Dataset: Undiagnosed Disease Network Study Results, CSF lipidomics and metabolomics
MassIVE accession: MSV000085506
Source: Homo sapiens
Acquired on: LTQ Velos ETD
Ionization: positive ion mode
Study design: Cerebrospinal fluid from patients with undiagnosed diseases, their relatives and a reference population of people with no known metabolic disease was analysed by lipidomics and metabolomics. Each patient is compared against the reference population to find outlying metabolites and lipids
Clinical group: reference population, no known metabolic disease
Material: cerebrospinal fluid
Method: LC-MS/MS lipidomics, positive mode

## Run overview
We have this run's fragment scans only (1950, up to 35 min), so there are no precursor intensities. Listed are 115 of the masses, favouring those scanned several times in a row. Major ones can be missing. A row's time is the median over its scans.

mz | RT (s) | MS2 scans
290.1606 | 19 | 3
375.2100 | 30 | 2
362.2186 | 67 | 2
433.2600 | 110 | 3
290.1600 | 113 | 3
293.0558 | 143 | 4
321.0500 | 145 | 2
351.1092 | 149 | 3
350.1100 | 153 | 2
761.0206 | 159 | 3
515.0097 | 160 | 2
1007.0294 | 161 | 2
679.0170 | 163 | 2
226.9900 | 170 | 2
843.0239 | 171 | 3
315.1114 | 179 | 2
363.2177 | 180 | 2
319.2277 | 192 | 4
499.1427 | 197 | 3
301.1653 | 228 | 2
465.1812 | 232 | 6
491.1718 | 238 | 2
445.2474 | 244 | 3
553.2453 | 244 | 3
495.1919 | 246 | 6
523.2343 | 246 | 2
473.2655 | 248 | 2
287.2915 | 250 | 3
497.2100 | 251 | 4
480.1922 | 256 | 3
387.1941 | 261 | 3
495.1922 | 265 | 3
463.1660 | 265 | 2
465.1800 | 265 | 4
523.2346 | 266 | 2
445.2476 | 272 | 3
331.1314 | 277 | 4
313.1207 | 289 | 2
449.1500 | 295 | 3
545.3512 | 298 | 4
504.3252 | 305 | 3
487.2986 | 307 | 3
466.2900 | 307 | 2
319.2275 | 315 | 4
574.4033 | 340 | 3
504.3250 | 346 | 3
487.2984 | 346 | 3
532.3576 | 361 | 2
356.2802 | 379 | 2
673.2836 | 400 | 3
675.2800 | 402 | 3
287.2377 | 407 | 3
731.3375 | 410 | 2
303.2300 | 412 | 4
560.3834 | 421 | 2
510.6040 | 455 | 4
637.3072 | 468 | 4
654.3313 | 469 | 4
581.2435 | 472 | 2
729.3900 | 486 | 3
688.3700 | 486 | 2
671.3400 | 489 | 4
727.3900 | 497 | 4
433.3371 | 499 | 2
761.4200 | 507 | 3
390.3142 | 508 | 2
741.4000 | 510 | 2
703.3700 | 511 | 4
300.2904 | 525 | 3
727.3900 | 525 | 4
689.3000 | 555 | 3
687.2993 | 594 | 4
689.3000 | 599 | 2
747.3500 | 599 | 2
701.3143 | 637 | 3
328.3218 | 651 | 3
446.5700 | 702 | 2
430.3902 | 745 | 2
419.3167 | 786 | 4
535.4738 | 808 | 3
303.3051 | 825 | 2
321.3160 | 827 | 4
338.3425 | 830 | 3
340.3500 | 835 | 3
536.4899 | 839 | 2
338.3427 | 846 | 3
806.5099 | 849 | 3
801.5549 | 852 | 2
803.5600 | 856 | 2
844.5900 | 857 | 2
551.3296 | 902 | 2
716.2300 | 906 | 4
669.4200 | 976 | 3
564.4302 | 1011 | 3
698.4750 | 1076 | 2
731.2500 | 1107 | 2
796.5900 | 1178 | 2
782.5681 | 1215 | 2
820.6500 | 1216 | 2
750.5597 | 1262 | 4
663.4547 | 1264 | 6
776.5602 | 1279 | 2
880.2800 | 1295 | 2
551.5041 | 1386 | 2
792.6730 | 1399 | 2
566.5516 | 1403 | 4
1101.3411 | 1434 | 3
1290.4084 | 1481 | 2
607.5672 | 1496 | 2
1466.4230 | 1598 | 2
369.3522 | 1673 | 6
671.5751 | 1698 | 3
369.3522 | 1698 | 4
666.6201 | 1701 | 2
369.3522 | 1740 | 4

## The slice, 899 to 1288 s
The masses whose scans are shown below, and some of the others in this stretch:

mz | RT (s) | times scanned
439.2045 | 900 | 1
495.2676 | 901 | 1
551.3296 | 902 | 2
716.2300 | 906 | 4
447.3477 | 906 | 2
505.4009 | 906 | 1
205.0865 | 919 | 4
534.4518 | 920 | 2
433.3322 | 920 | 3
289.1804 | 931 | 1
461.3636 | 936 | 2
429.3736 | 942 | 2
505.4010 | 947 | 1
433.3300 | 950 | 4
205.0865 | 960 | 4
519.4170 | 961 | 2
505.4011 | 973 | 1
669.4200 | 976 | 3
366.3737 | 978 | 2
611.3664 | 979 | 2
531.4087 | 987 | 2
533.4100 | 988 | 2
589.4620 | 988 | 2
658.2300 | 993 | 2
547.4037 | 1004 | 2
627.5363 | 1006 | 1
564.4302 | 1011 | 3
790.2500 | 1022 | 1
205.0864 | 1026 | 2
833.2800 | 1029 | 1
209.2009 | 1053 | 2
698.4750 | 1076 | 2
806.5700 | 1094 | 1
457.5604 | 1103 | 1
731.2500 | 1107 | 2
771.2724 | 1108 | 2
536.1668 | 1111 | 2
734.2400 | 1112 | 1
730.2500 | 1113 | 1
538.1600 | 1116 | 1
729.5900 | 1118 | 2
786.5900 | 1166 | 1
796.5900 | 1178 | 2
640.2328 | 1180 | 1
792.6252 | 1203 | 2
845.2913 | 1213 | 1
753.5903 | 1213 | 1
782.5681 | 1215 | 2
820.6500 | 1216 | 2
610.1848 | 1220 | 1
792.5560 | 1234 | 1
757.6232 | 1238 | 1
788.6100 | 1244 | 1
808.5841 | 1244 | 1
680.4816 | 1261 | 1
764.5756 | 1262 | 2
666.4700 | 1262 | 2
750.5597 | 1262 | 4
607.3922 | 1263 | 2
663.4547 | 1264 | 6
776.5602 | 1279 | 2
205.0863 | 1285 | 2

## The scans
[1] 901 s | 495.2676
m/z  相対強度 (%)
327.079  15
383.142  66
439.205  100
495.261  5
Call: Tentatively tris(4-tert-butylphenyl) phosphate, CC(C)(C)c1ccc(OP(=O)(Oc2ccc(C(C)(C)C)cc2)Oc2ccc(C(C)(C)C)cc2)cc1 (C30H39O4P, [M+H]+). Confidence 0.53. Likely class: Organic phosphoric acids and derivatives.
Peak assignments: 495.261 precursor | 439.205 C26H32O4P+ (loss of C4H8) | 383.142 C22H24O4P+ | 327.079 C18H16O4P+
Structure candidates for C30H39O4P [M+H]+, most likely first: tris(4-tert-butylphenyl) phosphate, CC(C)(C)c1ccc(OP(=O)(Oc2ccc(C(C)(C)C)cc2)Oc2ccc(C(C)(C)C)cc2)cc1 0.53 | Tris(tert-butylphenyl) phosphate, CC(C)(C)c1ccccc1OP(=O)(Oc1ccccc1C(C)(C)C)Oc1ccccc1C(C)(C)C 0.09 | tris[4-(2-methylpropyl)phenyl] phosphate, CC(C)Cc1ccc(OP(=O)(Oc2ccc(CC(C)C)cc2)Oc2ccc(CC(C)C)cc2)cc1 0.06 | something else 0.32

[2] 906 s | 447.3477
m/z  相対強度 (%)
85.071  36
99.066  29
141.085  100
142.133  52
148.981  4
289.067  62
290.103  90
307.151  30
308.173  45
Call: Ion formula probably C28H47O4+. A better scan would help confirm this. Some main peaks are unassigned, so the spectrum may be mixed.

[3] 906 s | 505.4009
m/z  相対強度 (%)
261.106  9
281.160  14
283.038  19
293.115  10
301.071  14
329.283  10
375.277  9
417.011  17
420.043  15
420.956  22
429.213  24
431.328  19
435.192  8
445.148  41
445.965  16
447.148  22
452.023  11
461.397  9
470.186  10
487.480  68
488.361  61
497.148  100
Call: Ion formula probably C30H53N2O4+. A better scan would help confirm this.

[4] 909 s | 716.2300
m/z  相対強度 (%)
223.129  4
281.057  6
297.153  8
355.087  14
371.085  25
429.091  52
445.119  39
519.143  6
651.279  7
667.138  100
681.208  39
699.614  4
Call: Likely siloxane background ion. A better scan would help confirm this. Confidence 0.93.

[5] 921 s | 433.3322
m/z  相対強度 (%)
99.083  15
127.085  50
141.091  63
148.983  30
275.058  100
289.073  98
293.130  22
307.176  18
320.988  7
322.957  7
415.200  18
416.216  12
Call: Ion formula probably C27H45O4+. A better scan would help confirm this. Some main peaks are unassigned, so the spectrum may be mixed.

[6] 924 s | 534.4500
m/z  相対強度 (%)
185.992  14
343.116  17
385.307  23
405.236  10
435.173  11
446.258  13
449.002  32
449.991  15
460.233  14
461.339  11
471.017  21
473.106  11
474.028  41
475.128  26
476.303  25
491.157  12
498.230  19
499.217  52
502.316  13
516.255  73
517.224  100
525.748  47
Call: Ion formula probably C33H60NO4+. A better scan would help confirm this. Some main peaks are unassigned, so the spectrum may be mixed.

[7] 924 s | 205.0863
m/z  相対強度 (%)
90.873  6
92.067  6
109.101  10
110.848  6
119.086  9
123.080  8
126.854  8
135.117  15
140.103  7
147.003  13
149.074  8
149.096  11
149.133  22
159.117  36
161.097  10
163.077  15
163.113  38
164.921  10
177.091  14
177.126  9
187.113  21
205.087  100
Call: Ion formula probably C12H13O3+. A better scan would help confirm this.

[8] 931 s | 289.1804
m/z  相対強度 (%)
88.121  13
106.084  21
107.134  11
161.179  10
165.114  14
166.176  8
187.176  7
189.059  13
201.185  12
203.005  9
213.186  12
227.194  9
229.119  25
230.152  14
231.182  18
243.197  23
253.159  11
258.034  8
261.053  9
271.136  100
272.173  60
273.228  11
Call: Ion formula probably C18H25O3+. A better scan would help confirm this. Some main peaks are unassigned, so the spectrum may be mixed.

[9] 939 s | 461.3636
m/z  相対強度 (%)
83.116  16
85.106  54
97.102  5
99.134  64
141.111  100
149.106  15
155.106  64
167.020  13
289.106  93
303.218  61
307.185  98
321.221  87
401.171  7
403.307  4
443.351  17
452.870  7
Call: The ion is C29H49O4+. A better scan would help confirm this. Some main peaks are unassigned, so the spectrum may be mixed.

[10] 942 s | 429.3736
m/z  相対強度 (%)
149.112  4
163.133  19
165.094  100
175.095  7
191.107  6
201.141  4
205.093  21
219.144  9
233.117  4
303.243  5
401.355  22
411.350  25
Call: Ion formula probably C29H49O2+. Some main peaks are unassigned, so the spectrum may be mixed.

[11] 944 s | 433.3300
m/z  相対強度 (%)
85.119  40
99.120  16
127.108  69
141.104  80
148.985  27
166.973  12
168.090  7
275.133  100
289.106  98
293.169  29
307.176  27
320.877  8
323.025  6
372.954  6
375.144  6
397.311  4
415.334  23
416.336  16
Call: Ion formula probably C27H45O4+. A better scan would help confirm this. Some main peaks are unassigned, so the spectrum may be mixed.

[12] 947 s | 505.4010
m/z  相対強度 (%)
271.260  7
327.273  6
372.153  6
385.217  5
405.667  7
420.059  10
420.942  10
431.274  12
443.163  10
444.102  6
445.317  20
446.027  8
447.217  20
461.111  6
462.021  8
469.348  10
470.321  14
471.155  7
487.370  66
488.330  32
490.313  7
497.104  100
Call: Ion formula probably C30H53N2O4+. A better scan would help confirm this.

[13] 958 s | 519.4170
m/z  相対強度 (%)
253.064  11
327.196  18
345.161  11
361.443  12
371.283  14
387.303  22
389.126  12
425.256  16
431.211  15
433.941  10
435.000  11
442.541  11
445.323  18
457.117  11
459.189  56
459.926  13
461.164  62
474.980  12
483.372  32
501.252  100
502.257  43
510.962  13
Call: Ion formula probably C31H55N2O4+. A better scan would help confirm this.

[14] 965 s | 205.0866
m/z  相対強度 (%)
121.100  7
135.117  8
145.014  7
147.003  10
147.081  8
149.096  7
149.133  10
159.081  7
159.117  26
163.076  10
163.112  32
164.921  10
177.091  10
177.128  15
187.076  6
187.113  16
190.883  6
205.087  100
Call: Ion formula probably C12H13O3+. A better scan would help confirm this.

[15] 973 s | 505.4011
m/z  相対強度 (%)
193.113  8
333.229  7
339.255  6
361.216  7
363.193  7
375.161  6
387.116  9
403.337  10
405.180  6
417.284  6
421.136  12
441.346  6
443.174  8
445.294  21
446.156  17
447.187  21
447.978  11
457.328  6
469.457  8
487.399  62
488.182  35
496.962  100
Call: Ion formula probably C30H53N2O4+. A better scan would help confirm this. Some main peaks are unassigned, so the spectrum may be mixed.

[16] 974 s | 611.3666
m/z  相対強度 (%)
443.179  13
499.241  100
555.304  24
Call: Ion formula probably C40H52O3P+. Confidence 0.66. Likely class: Benzene and substituted derivatives.
Peak assignments: 555.304 C36H44O3P+ (loss of C4H8) | 499.241 C32H36O3P+ | 443.179 C28H28O3P+
Structure candidates for C40H51O3P [M+H]+, most likely first: CC(C)(C)c1ccc(OP(Oc2ccc(-c3ccccc3)cc2)Oc2ccc(C(C)(C)C)cc2C(C)(C)C)c(C(C)(C)C)c1 (in silico) 0.10 | something else 0.90

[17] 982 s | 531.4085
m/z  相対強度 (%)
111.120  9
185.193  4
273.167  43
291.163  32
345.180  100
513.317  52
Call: Ion formula probably C30H59O5S+. A better scan would help confirm this. Some main peaks are unassigned, so the spectrum may be mixed.

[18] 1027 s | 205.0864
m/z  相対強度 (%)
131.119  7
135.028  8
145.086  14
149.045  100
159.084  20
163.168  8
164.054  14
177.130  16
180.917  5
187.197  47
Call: Ion formula probably C12H13O3+. A better scan would help confirm this. Some main peaks are unassigned, so the spectrum may be mixed.

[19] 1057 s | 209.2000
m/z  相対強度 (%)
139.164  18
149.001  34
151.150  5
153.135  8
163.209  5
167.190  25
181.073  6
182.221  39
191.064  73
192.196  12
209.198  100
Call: Neutral losses: C2H2O to 167.190. No formula scored well. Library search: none.

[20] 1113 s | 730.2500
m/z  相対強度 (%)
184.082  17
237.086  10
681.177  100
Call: No formula scored well. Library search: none.

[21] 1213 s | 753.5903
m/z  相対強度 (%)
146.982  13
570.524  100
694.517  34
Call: Probably SM 36:1;O2, C41H83N2O6P, as [M+Na]+. Confidence 0.87.
Peak assignments: 694.517 C38H74NNaO6P+ (loss of C3H9N) | 146.982 C2H5NaO4P+

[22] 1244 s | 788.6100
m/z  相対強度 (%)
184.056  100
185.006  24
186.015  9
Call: Ion formula probably C44H87NO8P+. This ion alone may not settle the call.

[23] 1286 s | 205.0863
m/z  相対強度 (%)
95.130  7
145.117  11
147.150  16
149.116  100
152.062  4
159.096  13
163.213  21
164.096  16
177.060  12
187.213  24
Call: The ion is C12H13O3+. A better scan would help confirm this. Some main peaks are unassigned, so the spectrum may be mixed.

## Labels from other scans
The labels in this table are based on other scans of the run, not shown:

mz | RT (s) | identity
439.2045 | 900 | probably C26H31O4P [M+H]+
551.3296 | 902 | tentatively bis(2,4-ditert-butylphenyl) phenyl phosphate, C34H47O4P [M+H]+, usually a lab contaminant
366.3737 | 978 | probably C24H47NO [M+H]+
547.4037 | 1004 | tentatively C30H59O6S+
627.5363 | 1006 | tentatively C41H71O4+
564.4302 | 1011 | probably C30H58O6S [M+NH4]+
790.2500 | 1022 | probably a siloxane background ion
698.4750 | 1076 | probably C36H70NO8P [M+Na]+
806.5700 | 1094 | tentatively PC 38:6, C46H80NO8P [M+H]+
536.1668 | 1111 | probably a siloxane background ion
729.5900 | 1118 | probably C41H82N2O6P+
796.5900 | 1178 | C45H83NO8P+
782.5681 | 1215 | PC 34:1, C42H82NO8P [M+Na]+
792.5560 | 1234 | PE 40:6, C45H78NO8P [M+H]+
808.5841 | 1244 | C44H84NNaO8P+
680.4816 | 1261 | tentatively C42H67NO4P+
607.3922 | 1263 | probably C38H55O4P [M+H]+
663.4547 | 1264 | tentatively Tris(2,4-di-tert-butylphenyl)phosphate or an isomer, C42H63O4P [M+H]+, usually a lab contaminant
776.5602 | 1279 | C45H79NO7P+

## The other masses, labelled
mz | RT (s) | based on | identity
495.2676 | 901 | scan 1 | tentatively tris(4-tert-butylphenyl) phosphate, C30H39O4P [M+H]+, usually a lab contaminant
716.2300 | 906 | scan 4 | probably a siloxane background ion
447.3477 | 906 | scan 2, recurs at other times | tentatively C28H47O4+ (the spectrum may be mixed) (perhaps background, or a peak's tail)
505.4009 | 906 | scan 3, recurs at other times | tentatively C30H53N2O4+ (perhaps background, or a peak's tail)
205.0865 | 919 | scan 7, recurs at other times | tentatively C12H13O3+ (perhaps background, or a peak's tail)
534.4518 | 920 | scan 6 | tentatively C33H60NO4+ (the spectrum may be mixed)
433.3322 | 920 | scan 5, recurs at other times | tentatively C27H45O4+ (the spectrum may be mixed) (perhaps background, or a peak's tail)
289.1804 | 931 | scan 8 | tentatively C18H25O3+ (the spectrum may be mixed)
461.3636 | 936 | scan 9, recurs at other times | probably C29H49O4+ (the spectrum may be mixed) (perhaps background, or a peak's tail)
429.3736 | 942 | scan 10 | tentatively C29H49O2+ (the spectrum may be mixed)
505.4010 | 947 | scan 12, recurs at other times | tentatively C30H53N2O4+ (perhaps background, or a peak's tail)
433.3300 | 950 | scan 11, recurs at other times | tentatively C27H45O4+ (the spectrum may be mixed) (perhaps background, or a peak's tail)
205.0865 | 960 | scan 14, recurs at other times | tentatively C12H13O3+ (perhaps background, or a peak's tail)
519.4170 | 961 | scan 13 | tentatively C31H55N2O4+
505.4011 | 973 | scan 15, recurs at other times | tentatively C30H53N2O4+ (the spectrum may be mixed) (perhaps background, or a peak's tail)
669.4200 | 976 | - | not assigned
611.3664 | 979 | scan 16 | tentatively C40H52O3P+
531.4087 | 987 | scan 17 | tentatively C30H59O5S+ (the spectrum may be mixed)
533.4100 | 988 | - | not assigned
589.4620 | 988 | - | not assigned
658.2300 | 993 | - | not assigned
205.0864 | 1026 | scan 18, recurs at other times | tentatively C12H13O3+ (the spectrum may be mixed) (perhaps background, or a peak's tail)
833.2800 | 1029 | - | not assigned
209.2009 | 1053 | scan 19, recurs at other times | not assigned (perhaps background, or a peak's tail)
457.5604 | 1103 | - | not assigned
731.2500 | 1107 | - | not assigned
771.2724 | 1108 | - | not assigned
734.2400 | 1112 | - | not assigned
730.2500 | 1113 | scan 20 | not assigned
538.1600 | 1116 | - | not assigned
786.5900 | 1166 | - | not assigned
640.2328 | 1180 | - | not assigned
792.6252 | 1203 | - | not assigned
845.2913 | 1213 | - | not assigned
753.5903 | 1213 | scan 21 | likely SM 36:1;O2, C41H83N2O6P [M+Na]+
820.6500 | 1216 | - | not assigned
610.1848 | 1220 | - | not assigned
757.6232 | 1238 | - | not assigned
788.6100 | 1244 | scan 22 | tentatively C44H87NO8P+
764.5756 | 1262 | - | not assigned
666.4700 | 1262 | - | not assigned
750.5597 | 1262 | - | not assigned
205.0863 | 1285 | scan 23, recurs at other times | probably C12H13O3+ (the spectrum may be mixed) (perhaps background, or a peak's tail)